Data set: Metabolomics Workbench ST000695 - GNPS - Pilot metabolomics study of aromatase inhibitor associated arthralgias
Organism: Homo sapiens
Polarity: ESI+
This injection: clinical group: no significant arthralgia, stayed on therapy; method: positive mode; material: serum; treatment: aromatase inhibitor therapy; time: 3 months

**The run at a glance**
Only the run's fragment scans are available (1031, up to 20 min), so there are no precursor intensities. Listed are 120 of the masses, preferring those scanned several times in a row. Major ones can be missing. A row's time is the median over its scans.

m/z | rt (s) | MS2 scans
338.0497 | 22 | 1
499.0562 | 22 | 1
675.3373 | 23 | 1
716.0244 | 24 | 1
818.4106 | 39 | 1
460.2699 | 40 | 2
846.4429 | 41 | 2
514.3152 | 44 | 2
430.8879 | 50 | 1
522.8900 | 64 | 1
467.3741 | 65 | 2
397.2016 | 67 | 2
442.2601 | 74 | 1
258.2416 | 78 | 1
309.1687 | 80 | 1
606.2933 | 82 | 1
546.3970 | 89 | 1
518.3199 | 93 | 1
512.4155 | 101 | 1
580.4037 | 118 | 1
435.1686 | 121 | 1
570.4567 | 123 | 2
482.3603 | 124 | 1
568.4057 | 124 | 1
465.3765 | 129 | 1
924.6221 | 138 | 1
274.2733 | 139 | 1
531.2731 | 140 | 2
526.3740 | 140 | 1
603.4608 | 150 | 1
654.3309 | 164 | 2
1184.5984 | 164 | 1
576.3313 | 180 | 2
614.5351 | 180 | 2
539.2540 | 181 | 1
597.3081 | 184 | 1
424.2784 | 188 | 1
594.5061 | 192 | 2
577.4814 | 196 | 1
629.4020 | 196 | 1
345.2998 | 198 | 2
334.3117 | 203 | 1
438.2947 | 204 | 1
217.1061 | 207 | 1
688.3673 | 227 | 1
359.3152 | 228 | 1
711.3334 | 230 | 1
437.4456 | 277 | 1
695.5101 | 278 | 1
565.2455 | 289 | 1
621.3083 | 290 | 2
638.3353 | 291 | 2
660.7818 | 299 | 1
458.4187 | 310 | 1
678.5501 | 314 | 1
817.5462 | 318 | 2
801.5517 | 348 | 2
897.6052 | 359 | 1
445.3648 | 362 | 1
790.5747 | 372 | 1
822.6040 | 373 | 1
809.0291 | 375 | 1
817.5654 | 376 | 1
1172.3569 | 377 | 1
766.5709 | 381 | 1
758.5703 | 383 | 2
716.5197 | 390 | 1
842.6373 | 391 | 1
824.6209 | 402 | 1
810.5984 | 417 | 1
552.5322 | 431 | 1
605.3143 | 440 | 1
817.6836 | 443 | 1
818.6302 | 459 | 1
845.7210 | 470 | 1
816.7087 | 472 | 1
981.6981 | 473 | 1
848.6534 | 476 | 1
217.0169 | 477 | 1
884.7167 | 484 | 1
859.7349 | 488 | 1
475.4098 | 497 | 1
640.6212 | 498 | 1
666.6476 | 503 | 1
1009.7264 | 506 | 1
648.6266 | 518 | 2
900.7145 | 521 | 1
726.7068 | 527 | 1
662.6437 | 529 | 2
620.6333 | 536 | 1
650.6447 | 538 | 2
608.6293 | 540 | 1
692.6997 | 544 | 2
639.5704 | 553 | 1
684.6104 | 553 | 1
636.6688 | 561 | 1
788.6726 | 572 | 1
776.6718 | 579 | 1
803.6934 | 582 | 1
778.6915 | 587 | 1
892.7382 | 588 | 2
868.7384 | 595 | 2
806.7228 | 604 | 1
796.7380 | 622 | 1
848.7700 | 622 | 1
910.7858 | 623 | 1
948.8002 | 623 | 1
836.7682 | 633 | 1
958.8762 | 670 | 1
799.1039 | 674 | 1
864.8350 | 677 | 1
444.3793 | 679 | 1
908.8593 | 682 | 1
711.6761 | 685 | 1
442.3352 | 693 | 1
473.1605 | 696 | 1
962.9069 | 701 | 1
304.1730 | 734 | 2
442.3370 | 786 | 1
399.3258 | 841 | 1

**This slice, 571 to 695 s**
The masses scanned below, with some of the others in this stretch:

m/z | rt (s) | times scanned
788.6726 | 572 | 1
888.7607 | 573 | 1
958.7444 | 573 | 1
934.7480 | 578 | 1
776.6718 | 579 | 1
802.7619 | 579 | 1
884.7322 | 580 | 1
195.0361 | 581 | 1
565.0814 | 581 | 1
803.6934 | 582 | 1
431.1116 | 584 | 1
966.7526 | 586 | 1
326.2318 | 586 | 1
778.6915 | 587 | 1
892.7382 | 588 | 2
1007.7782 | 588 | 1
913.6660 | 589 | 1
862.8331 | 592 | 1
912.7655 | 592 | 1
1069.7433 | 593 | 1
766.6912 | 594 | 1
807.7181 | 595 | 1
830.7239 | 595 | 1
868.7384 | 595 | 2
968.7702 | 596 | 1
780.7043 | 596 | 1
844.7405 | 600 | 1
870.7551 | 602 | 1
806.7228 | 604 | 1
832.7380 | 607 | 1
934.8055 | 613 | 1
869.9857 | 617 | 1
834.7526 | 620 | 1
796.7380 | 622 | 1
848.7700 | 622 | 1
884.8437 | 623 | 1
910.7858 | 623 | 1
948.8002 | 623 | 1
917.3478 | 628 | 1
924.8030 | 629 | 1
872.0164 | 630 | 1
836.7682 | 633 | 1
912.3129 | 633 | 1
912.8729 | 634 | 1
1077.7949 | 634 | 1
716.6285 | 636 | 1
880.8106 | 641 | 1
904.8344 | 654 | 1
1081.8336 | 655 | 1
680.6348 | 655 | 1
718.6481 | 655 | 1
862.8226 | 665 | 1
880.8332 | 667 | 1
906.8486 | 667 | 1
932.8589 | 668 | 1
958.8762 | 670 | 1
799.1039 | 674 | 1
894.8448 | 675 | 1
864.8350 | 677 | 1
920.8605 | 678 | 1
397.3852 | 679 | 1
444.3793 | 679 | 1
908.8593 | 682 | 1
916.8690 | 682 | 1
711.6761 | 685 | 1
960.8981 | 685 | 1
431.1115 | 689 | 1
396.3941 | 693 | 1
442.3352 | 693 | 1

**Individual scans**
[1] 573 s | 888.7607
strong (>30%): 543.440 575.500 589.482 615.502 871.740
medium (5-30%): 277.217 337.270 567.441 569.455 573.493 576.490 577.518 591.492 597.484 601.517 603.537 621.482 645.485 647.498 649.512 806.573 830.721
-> C55H102NO7+; most likely C55H98O7 as [M+NH4]+. No structure assigned. Class: Glycerolipids.
Fragment ions:
  m/z 277.217 C18H29O2+
  m/z 543.440 C35H59O4+
  m/z 573.493 C37H65O4+
  m/z 575.500 C37H67O4+
  m/z 577.518 C37H69O4+
  m/z 589.482 C37H65O5+
  m/z 601.517 C39H69O4+
  m/z 603.537 C39H71O4+
  m/z 615.502 C39H67O5+
  m/z 830.721 C52H96NO6+
  m/z 871.740 C55H99O7+

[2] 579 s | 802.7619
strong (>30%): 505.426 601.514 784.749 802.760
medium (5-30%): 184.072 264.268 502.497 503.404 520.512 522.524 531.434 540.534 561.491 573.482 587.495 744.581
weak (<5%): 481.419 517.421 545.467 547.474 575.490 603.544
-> C52H100NO4+; most likely C52H99NO4 as [M+H]+. No structure assigned. A better scan would help confirm this.
Fragment ions:
  m/z 264.268 C18H34N+
  m/z 502.497 C34H64NO+
  m/z 505.426 C32H57O4+
  m/z 520.512 C34H66NO2+
  m/z 522.524 C34H68NO2+
  m/z 540.534 C34H70NO3+
  m/z 547.474 C35H63O4+
  m/z 561.491 C36H65O4+
  m/z 784.749 C52H98NO3+
  m/z 802.760 C52H100NO4+ (precursor)
Chance of each structure for C52H99NO4 [M+H]+:
  CCCCCCCCC=CCCCCCCCC(=O)OCC(NC(=O)CCCCCCCCCCCCCCC)C(O)C=CCCCCCCCCCCCCC, p=42%
  CCCCCCCCC=CCCCCCCCC(=O)NC(COC(=O)CCCCCCCCCCCCCCC)C(O)C=CCCCCCCCCCCCCC, p=13%
  not listed, p=45%

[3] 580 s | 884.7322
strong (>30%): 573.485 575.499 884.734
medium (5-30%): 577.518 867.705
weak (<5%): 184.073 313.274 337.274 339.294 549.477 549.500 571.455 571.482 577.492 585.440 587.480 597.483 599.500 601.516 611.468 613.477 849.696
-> Tentative composition C55H98NO7+.
Fragment ions:
  m/z 573.485 C37H65O4+
  m/z 575.499 C37H67O4+
  m/z 577.518 C37H69O4+
  m/z 599.500 C39H67O4+
  m/z 611.468 C39H63O5+
  m/z 849.696 C55H93O6+
  m/z 867.705 C55H95O7+
  m/z 884.734 C55H98NO7+ (precursor)

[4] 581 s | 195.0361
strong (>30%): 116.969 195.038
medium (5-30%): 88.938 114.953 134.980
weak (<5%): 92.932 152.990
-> Likely inorganic or metal-containing ion.

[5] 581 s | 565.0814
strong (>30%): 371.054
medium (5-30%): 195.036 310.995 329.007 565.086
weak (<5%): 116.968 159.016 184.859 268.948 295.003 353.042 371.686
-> Tentative formulas, best first: C16H27N2O16P2+ 0.16; C27H22N2O8PS+ 0.09. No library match.

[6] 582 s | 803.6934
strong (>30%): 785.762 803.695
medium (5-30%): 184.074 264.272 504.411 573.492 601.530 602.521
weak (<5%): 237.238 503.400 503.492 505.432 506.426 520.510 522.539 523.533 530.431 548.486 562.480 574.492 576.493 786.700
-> Tentative composition C50H92NO6+. What was isolated is the M+1 isotope of that ion.

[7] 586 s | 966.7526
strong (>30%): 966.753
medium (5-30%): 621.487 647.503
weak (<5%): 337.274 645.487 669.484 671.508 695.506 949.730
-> Lipid: TG 60:13 (C63H96O6, [M+NH4]+).
Fragment ions:
  m/z 337.274 C21H37O3+
  m/z 621.487 C41H65O4+
  m/z 645.487 C43H65O4+
  m/z 647.503 C43H67O4+
  m/z 669.484 C45H65O4+
  m/z 671.508 C45H67O4+
  m/z 695.506 C47H67O4+
  m/z 949.730 C63H97O6+
  m/z 966.753 C63H100NO6+ (precursor)

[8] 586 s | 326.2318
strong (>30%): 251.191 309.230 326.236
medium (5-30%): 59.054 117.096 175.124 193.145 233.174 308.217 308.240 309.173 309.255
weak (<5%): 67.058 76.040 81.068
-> Tentative composition C18H32NO4+.
Fragment ions:
  m/z 193.145 C9H21O4+
  m/z 233.174 C12H25O4+
  m/z 326.236 C18H32NO4+ (precursor)
Chance of each structure for C18H31NO4 [M+H]+:
  Tumonoic acid E, CCCCC(C)C=C(C)C(O)C(C)C(=O)N1CCCC1C(=O)O, p=13%
  Curvularide D, CCC(=O)CC(C)C1OC1(C)C=CC(=O)NC(CO)C(C)CC, p=11%
  not listed, p=76%

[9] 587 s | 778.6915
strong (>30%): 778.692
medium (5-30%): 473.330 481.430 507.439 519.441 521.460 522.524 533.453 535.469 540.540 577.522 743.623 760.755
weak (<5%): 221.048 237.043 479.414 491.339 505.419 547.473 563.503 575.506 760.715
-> Composition C48H92NO6+; not identified further. Class: Glycerolipids.
Fragment ions:
  m/z 479.414 C30H55O4+
  m/z 481.430 C30H57O4+
  m/z 507.439 C32H59O4+
  m/z 519.441 C33H59O4+
  m/z 521.460 C33H61O4+
  m/z 522.524 C34H68NO2+
  m/z 533.453 C34H61O4+
  m/z 535.469 C34H63O4+
  m/z 540.540 C34H70NO3+
  m/z 547.473 C35H63O4+
  m/z 563.503 C36H67O4+
  m/z 575.506 C37H67O4+
  m/z 577.522 C37H69O4+
  m/z 778.692 C48H92NO6+ (precursor)

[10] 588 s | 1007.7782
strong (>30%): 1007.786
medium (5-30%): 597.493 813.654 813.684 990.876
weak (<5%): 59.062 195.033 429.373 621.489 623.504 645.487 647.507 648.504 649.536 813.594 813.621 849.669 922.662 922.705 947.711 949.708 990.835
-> Tentative composition C65H103N2O6+. This ion alone may not settle the call.
Fragment ions:
  m/z 597.493 C39H65O4+
  m/z 648.504 C42H66NO4+
  m/z 813.621 C52H81N2O5+
  m/z 849.669 C53H89N2O6+
  m/z 922.705 C64H92NO3+
  m/z 947.711 C63H95O6+
  m/z 949.708 C61H93N2O6+
  m/z 1007.786 C65H103N2O6+ (precursor)

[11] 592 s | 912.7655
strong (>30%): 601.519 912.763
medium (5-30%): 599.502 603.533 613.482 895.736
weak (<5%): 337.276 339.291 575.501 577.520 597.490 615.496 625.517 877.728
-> Tentative composition C57H102NO7+.
Fragment ions:
  m/z 599.502 C39H67O4+
  m/z 601.519 C39H69O4+
  m/z 603.533 C39H71O4+
  m/z 613.482 C39H65O5+
  m/z 895.736 C57H99O7+
  m/z 912.763 C57H102NO7+ (precursor)

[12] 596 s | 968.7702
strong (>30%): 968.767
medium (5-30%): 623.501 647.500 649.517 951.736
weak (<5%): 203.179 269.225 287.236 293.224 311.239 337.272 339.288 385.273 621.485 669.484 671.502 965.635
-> Composition C63H102NO6+; not identified further. Class: Glycerolipids.
Fragment ions:
  m/z 337.272 C21H37O3+
  m/z 339.288 C21H39O3+
  m/z 621.485 C41H65O4+
  m/z 623.501 C41H67O4+
  m/z 647.500 C43H67O4+
  m/z 649.517 C43H69O4+
  m/z 669.484 C45H65O4+
  m/z 671.502 C45H67O4+
  m/z 968.767 C63H102NO6+ (precursor)

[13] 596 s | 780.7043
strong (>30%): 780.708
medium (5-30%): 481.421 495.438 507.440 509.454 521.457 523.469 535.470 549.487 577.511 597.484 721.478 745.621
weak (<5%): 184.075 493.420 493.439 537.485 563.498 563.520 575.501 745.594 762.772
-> Composition C48H94NO6+; not identified further. Class: Glycerolipids.
Fragment ions:
  m/z 184.075 C12H10NO+
  m/z 495.438 C31H59O4+
  m/z 507.440 C32H59O4+
  m/z 509.454 C32H61O4+
  m/z 521.457 C33H61O4+
  m/z 523.469 C33H63O4+
  m/z 535.470 C34H63O4+
  m/z 537.485 C34H65O4+
  m/z 549.487 C35H65O4+
  m/z 780.708 C48H94NO6+ (precursor)

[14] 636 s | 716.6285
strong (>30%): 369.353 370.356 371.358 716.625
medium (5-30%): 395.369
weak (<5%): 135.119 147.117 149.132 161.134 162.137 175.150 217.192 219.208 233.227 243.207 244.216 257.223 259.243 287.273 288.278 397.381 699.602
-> Tentative formulas, best first: C44H82N3O4+ 0.10. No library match.

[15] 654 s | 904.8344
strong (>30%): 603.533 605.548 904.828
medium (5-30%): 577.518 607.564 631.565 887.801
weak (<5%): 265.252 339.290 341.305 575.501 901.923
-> Level 3: TG 54:2 | C57H106O6 | [M+NH4]+.
Fragment ions:
  m/z 577.518 C37H69O4+
  m/z 603.533 C39H71O4+
  m/z 605.548 C39H73O4+
  m/z 607.564 C39H75O4+
  m/z 631.565 C41H75O4+
  m/z 887.801 C57H107O6+
  m/z 904.828 C57H110NO6+ (precursor)

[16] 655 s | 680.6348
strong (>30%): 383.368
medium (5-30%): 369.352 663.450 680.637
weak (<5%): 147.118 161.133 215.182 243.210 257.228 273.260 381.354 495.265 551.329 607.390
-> Likely SE 28:1/18:2, CCCCCC=CCC=CCCCCCCCC(=O)OC1CCC2(C)C(=CCC3C2CCC2(C)C(C(C)CCC(C)C(C)C)CCC32)C1 or a close isomer (C46H78O2, [M+NH4]+).
Fragment ions:
  m/z 369.352 C27H45+
  m/z 383.368 C28H47+
  m/z 680.637 C46H82NO2+ (precursor)
Chance of each structure for C46H78O2 [M+NH4]+:
  SE 28:1/18:2, CCCCCC=CCC=CCCCCCCCC(=O)OC1CCC2(C)C(=CCC3C2CCC2(C)C(C(C)CCC(C)C(C)C)CCC32)C1, p=46%
  CCCCCC=CCC=CCCCCCCCC(=O)OC1CCC2(C)C(=CCC3(C)C2CCC2(C)C(C(C)CCCC(C)C)CCC23)C1, p=12%
  CCCCCC=CCC=CCCCCCCCC(=O)OC1CCC2(C)C(=CCC3C2CCC2(C)C(C(C)CCCCC(C)C)CCC32)C1, p=4%
  not listed, p=38%

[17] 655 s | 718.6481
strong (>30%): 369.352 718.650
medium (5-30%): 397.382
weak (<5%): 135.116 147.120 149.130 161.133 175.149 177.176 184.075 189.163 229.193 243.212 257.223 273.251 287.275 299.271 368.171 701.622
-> cholesteryl ester; CE 22:4; C49H80O2; [M+NH4]+. Double-bond position and branching are not determined.
Fragment ions:
  m/z 369.352 C27H45+
  m/z 397.382 C29H49+
  m/z 718.650 C49H84NO2+ (precursor)

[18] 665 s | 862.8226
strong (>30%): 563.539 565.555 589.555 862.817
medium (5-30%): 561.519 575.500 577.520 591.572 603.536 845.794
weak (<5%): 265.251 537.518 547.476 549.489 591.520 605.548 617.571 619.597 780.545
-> Tentative: TG O-52:2 (C55H104O5, [M+NH4]+). Compound class: ether triacylglycerol.
Fragment ions:
  m/z 265.251 C18H33O+
  m/z 563.539 C37H71O3+
  m/z 565.555 C37H73O3+
  m/z 589.555 C39H73O3+
  m/z 862.817 C55H108NO5+ (precursor)

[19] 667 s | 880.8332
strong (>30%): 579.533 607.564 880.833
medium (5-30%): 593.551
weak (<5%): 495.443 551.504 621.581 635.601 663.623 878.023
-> triacylglycerol; TG 52:0; C55H106O6; [M+NH4]+.
Fragment ions:
  m/z 551.504 C35H67O4+
  m/z 579.533 C37H71O4+
  m/z 593.551 C38H73O4+
  m/z 607.564 C39H75O4+
  m/z 880.833 C55H110NO6+ (precursor)

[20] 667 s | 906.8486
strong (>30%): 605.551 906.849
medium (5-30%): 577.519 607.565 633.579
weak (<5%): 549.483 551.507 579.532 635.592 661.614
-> [M+NH4]+ of TG 54:1, C57H108O6 (rule-based lipid annotation).
Fragment ions:
  m/z 577.519 C37H69O4+
  m/z 579.532 C37H71O4+
  m/z 605.551 C39H73O4+
  m/z 607.565 C39H75O4+
  m/z 633.579 C41H77O4+
  m/z 906.849 C57H112NO6+ (precursor)

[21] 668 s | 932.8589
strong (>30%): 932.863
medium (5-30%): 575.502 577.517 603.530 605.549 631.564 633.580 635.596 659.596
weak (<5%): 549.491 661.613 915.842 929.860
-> [M+NH4]+ of TG 56:2, C59H110O6 (rule-based lipid annotation). Sum composition; the individual chains are not resolved.
Fragment ions:
  m/z 575.502 C37H67O4+
  m/z 577.517 C37H69O4+
  m/z 603.530 C39H71O4+
  m/z 605.549 C39H73O4+
  m/z 631.564 C41H75O4+
  m/z 633.580 C41H77O4+
  m/z 635.596 C41H79O4+
  m/z 659.596 C43H79O4+
  m/z 661.613 C43H81O4+
  m/z 915.842 C59H111O6+
  m/z 932.863 C59H114NO6+ (precursor)

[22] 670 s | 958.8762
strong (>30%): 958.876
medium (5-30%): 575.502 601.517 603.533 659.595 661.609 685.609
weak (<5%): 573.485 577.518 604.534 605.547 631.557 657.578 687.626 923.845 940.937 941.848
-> Level 3: TG 58:3 | C61H112O6 | [M+NH4]+.
Fragment ions:
  m/z 573.485 C37H65O4+
  m/z 575.502 C37H67O4+
  m/z 577.518 C37H69O4+
  m/z 601.517 C39H69O4+
  m/z 603.533 C39H71O4+
  m/z 605.547 C39H73O4+
  m/z 657.578 C43H77O4+
  m/z 659.595 C43H79O4+
  m/z 661.609 C43H81O4+
  m/z 685.609 C45H81O4+
  m/z 687.626 C45H83O4+
  m/z 923.845 C61H111O5+
  m/z 941.848 C61H113O6+
  m/z 958.876 C61H116NO6+ (precursor)

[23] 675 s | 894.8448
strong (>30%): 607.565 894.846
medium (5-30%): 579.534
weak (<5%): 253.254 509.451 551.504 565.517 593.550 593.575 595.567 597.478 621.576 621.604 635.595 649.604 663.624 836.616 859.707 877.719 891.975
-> Level 3: TG 53:0 | C56H108O6 | [M+NH4]+.
Fragment ions:
  m/z 579.534 C37H71O4+
  m/z 593.550 C38H73O4+
  m/z 607.565 C39H75O4+
  m/z 635.595 C41H79O4+
  m/z 894.846 C56H112NO6+ (precursor)

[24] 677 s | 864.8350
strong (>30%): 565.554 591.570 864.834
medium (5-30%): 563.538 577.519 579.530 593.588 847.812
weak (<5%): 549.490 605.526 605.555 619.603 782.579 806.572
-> Tentative composition C55H110NO5+.
Fragment ions:
  m/z 563.538 C37H71O3+
  m/z 565.554 C37H73O3+
  m/z 591.570 C39H75O3+
  m/z 593.588 C39H77O3+
  m/z 847.812 C55H107O5+
  m/z 864.834 C55H110NO5+ (precursor)

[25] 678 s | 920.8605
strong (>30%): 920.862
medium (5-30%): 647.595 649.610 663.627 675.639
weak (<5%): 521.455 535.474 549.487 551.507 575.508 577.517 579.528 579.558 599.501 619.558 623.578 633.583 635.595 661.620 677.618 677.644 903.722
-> [M+NH4]+ of TG 55:1, C58H110O6 (rule-based lipid annotation).
Fragment ions:
  m/z 521.455 C33H61O4+
  m/z 535.474 C34H63O4+
  m/z 549.487 C35H65O4+
  m/z 551.507 C35H67O4+
  m/z 577.517 C37H69O4+
  m/z 633.583 C41H77O4+
  m/z 635.595 C41H79O4+
  m/z 647.595 C42H79O4+
  m/z 649.610 C42H81O4+
  m/z 661.620 C43H81O4+
  m/z 663.627 C43H83O4+
  m/z 677.644 C44H85O4+
  m/z 920.862 C58H114NO6+ (precursor)

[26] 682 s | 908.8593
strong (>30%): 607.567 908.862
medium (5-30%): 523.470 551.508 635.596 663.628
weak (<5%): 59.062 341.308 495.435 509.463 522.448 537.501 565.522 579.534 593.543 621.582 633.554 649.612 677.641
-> [M+NH4]+ of TG 54:0, C57H110O6 (rule-based lipid annotation).
Fragment ions:
  m/z 523.470 C33H63O4+
  m/z 551.508 C35H67O4+
  m/z 579.534 C37H71O4+
  m/z 607.567 C39H75O4+
  m/z 621.582 C40H77O4+
  m/z 635.596 C41H79O4+
  m/z 649.612 C42H81O4+
  m/z 663.628 C43H83O4+
  m/z 908.862 C57H114NO6+ (precursor)

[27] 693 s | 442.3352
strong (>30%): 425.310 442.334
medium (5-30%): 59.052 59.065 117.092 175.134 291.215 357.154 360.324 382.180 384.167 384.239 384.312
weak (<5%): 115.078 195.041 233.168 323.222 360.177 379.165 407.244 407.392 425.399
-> [M+NH4]+ of C21H44O8; best candidate, uncertain: PPG (7), CC(O)COC(C)COC(C)COC(C)COC(C)COC(C)COC(C)CO. Class: Organooxygen compounds. A better scan would help confirm this.
Fragment ions:
  m/z 117.092 C6H13O2+
  m/z 175.134 C9H19O3+
  m/z 425.310 C21H45O8+
  m/z 442.334 C21H48NO8+ (precursor)
Chance of each structure for C21H44O8 [M+NH4]+:
  PPG (7), CC(O)COC(C)COC(C)COC(C)COC(C)COC(C)COC(C)CO, p=64%
  not listed, p=36%

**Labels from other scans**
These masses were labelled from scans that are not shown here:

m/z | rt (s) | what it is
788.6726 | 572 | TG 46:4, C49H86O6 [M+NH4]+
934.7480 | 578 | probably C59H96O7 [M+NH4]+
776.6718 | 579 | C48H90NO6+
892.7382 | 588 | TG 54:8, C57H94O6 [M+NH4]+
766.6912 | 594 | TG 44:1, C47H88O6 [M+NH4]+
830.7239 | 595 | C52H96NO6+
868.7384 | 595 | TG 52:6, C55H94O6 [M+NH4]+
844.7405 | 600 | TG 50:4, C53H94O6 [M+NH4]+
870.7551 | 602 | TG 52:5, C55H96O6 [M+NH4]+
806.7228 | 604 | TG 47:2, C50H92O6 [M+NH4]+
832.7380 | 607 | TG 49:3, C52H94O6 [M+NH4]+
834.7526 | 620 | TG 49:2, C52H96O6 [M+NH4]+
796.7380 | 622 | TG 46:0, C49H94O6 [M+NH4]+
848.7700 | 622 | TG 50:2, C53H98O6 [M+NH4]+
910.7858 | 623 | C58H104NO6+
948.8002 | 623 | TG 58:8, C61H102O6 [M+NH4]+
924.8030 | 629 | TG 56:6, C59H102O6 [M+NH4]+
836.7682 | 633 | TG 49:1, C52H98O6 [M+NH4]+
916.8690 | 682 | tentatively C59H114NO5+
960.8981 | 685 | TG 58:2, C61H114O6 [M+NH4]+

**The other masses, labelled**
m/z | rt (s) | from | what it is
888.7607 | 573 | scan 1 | probably C55H98O7 [M+NH4]+
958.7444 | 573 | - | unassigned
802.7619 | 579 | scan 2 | probably C52H99NO4 [M+H]+
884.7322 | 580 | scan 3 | tentatively C55H98NO7+
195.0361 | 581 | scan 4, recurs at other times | probably an inorganic or metal-containing ion (perhaps background, or a peak's tail)
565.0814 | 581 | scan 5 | unassigned
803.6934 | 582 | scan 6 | perhaps an isotope peak of C50H92NO6+
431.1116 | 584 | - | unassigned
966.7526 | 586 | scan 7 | TG 60:13, C63H96O6 [M+NH4]+
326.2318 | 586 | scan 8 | tentatively C18H32NO4+
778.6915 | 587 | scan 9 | C48H92NO6+
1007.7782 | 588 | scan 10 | tentatively C65H103N2O6+
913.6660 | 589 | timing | probably [M+K]+ of the molecule that gives 892.7382 (TG 54:8)
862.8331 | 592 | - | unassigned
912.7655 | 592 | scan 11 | tentatively C57H102NO7+
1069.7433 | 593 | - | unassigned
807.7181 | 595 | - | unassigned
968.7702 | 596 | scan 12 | C63H102NO6+
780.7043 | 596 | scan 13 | C48H94NO6+
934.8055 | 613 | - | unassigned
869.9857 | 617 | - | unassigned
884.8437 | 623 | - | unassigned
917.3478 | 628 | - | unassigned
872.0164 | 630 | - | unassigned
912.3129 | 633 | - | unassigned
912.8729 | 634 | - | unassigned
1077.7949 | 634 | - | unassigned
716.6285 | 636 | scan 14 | unassigned
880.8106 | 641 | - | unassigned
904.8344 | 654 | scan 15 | TG 54:2, C57H106O6 [M+NH4]+
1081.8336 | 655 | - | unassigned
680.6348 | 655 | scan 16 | likely SE 28:1/18:2 or an isomer, C46H78O2 [M+NH4]+
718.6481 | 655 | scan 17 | CE 22:4, C49H80O2 [M+NH4]+
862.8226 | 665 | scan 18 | tentatively TG O-52:2 or an isomer, C55H104O5 [M+NH4]+
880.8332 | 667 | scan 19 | TG 52:0, C55H106O6 [M+NH4]+
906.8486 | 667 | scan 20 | TG 54:1, C57H108O6 [M+NH4]+
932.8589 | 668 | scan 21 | TG 56:2, C59H110O6 [M+NH4]+
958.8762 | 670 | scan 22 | TG 58:3, C61H112O6 [M+NH4]+
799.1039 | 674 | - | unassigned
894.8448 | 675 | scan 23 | TG 53:0, C56H108O6 [M+NH4]+
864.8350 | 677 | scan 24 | tentatively C55H110NO5+
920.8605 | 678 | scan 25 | TG 55:1, C58H110O6 [M+NH4]+
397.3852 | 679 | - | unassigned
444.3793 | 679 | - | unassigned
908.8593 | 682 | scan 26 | TG 54:0, C57H110O6 [M+NH4]+
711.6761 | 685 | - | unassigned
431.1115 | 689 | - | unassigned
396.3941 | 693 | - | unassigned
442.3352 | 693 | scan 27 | tentatively PPG (7), C21H44O8 [M+NH4]+, usually a lab contaminant

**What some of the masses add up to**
- At 588 s, 2 masses probably come from one molecule, TG 54:8 (C57H94O6): 892.7382 [M+NH4]+ and 913.6660 [M+K]+.